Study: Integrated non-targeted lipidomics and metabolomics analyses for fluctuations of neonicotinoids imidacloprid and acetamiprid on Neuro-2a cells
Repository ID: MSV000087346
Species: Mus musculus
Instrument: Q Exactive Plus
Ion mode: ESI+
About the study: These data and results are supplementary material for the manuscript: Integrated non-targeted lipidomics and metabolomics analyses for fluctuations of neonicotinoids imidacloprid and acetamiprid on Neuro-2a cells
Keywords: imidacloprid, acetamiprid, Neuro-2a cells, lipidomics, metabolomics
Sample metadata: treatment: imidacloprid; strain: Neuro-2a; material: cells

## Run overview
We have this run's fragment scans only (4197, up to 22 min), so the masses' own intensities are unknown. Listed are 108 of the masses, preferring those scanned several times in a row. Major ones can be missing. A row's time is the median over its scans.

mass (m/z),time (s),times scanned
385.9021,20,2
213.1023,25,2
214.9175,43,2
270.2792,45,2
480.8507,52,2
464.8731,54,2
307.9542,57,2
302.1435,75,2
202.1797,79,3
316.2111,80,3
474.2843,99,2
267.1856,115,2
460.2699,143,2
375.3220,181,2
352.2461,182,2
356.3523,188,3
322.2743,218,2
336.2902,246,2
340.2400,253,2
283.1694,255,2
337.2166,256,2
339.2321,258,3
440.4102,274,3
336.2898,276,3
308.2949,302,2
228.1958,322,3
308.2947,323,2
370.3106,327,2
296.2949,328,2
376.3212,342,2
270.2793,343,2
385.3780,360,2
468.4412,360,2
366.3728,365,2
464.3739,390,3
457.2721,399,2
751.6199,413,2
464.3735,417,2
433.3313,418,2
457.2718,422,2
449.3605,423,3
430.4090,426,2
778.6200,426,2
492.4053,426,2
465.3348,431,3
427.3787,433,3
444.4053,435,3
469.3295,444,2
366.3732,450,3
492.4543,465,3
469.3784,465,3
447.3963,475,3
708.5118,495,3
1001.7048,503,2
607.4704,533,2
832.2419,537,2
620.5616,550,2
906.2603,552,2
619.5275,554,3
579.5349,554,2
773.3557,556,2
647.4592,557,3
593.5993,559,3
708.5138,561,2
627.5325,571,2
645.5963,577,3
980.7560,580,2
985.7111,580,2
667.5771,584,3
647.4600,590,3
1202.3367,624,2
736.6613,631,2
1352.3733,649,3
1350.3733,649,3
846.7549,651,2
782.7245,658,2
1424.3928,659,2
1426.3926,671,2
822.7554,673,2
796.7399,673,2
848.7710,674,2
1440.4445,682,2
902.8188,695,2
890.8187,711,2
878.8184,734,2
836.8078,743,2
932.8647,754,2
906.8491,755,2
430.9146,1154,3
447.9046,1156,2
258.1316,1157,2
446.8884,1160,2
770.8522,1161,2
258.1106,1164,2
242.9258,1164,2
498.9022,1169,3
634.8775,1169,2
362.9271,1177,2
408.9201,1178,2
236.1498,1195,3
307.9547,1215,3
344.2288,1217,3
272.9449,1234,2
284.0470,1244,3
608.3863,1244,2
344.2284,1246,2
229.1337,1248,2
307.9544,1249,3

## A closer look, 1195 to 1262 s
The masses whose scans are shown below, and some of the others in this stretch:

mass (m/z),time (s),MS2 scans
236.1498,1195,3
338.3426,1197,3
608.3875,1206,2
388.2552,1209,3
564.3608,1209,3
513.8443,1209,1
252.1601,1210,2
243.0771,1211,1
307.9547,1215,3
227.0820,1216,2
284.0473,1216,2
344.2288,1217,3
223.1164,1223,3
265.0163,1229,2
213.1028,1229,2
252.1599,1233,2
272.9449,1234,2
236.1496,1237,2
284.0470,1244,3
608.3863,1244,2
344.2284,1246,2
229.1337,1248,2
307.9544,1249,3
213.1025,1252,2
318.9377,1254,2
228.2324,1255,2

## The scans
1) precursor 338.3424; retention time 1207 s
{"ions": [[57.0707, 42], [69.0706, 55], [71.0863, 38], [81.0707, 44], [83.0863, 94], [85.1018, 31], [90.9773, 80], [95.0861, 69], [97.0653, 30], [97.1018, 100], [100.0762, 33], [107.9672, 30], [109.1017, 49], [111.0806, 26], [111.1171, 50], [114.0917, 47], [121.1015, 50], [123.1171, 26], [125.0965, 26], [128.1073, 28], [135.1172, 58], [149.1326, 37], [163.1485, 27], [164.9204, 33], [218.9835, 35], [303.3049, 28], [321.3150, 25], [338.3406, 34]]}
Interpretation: Likely formula C22H43NO ([M+H]+, ion C22H44NO+). Class: Fatty Acyls.
Peak formulas, by exact mass: 57.0707 C4H9+ | 69.0706 C5H9+ | 71.0863 C5H11+ | 81.0707 C6H9+ | 83.0863 C6H11+ | 85.1018 C6H13+ | 95.0861 C7H11+ | 97.0653 C6H9O+ | 97.1018 C7H13+ | 100.0762 C5H10NO+ | 109.1017 C8H13+ | 111.0806 C7H11O+ | 111.1171 C8H15+ | 114.0917 C6H12NO+ | 121.1015 C9H13+ | 125.0965 C8H13O+ | 128.1073 C7H14NO+ | 135.1172 C10H15+ | 149.1326 C11H17+ | 163.1485 C12H19+ | 303.3049 C22H39+ loss of H2O + NH3 | 338.3406 C22H44NO+ precursor

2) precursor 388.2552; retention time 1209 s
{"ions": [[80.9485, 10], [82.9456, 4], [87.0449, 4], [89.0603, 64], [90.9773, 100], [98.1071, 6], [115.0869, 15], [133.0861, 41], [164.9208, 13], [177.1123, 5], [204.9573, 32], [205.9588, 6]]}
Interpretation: Ion formula probably C16H38NO9+. Some main peaks are unassigned, so the spectrum may be mixed.

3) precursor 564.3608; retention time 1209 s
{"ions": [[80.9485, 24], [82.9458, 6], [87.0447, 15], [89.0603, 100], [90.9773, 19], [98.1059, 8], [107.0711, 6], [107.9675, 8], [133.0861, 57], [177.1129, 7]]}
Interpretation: [M+NH4]+ of C24H50O13; probably dodecaethylene glycol, OCCOCCOCCOCCOCCOCCOCCOCCOCCOCCOCCOCCO or a near isomer. Class: Organooxygen compounds.
Candidates for C24H50O13 [M+NH4]+, with the chance of each: dodecaethylene glycol, OCCOCCOCCOCCOCCOCCOCCOCCOCCOCCOCCOCCO (46%) | something else (54%)
Peak formulas, by exact mass: 87.0447 C4H7O2+ | 89.0603 C4H9O2+ | 107.0711 C4H11O3+ | 133.0861 C6H13O3+ | 177.1129 C8H17O4+

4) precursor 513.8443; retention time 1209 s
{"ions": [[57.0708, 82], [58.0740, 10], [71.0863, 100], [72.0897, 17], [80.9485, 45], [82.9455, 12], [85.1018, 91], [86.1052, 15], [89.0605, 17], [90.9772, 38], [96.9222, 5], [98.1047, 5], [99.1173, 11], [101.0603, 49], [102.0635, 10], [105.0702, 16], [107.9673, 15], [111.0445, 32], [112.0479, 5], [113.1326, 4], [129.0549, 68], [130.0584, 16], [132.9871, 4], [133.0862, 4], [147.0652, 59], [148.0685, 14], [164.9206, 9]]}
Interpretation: Low-mass fragments fit 129.0549 C6H9O3+, 111.0445 C6H7O2+, 105.0702 C8H9+, 101.0603 C5H9O2+, 99.1173 C7H15+, 89.0605 C4H9O2+, 85.1018 C6H13+, 71.0863 C5H11+.

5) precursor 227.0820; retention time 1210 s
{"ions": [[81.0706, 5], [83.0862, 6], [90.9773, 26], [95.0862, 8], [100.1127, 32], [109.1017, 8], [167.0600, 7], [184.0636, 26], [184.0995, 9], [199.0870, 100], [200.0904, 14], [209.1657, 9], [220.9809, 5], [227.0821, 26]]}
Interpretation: Mass differences fit CO to 199.0870. Low-mass fragments fit 109.1017 C8H13+, 95.0862 C7H11+, 83.0862 C6H11+.

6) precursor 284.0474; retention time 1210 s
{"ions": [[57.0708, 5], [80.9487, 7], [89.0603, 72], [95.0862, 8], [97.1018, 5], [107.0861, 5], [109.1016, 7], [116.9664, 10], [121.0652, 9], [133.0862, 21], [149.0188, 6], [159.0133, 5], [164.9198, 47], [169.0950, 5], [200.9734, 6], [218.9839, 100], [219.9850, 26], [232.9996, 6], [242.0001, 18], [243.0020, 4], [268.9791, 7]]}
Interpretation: Unknown.

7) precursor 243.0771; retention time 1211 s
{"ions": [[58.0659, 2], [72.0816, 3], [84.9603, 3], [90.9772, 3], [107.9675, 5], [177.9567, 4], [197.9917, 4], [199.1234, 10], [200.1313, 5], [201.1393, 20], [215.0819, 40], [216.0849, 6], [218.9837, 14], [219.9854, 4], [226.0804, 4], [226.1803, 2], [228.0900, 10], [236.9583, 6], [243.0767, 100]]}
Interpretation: Mass differences fit CO to 215.0819. Low-mass fragments fit 58.0659 C3H8N+.

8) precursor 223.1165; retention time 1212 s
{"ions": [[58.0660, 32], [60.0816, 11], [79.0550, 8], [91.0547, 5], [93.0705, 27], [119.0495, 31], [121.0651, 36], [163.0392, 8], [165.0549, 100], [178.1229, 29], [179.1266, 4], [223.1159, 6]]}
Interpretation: Low-mass fragments fit 121.0651 C8H9O+, 93.0705 C7H9+, 79.0550 C6H7+, 60.0816 C3H10N+, 58.0660 C3H8N+.

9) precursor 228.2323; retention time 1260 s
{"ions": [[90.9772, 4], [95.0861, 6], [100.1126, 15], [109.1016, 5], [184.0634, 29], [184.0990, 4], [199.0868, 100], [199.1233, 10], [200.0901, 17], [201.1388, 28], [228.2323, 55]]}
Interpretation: Ion formula probably C14H30NO+. This spectrum alone may not be enough to confirm it. Some main peaks are unassigned, so the spectrum may be mixed.

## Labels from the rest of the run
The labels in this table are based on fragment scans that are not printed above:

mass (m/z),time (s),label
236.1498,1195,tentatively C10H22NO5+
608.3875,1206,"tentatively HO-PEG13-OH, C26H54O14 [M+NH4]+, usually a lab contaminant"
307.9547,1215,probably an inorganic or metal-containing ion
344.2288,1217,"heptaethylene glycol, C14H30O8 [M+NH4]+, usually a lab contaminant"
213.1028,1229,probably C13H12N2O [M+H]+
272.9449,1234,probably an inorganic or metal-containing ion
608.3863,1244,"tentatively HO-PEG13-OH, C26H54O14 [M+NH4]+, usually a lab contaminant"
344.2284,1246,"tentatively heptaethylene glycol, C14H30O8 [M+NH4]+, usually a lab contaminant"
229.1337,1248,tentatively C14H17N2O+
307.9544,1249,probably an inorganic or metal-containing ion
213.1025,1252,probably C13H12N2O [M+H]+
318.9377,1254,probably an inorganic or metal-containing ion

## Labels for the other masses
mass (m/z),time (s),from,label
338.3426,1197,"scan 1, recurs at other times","probably C22H43NO [M+H]+ (perhaps background, or a peak's tail)"
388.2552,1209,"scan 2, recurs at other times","tentatively C16H38NO9+ (the spectrum may be mixed) (perhaps background, or a peak's tail)"
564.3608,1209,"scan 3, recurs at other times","likely dodecaethylene glycol or an isomer, C24H50O13 [M+NH4]+, usually a lab contaminant (perhaps background, or a peak's tail)"
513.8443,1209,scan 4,unlabelled
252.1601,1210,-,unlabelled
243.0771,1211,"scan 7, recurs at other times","unlabelled (perhaps background, or a peak's tail)"
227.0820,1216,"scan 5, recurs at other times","unlabelled (perhaps background, or a peak's tail)"
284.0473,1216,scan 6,unlabelled
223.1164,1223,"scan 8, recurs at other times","unlabelled (perhaps background, or a peak's tail)"
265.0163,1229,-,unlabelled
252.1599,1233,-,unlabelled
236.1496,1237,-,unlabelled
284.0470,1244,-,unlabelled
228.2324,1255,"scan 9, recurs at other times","tentatively C14H30NO+ (the spectrum may be mixed) (perhaps background, or a peak's tail)"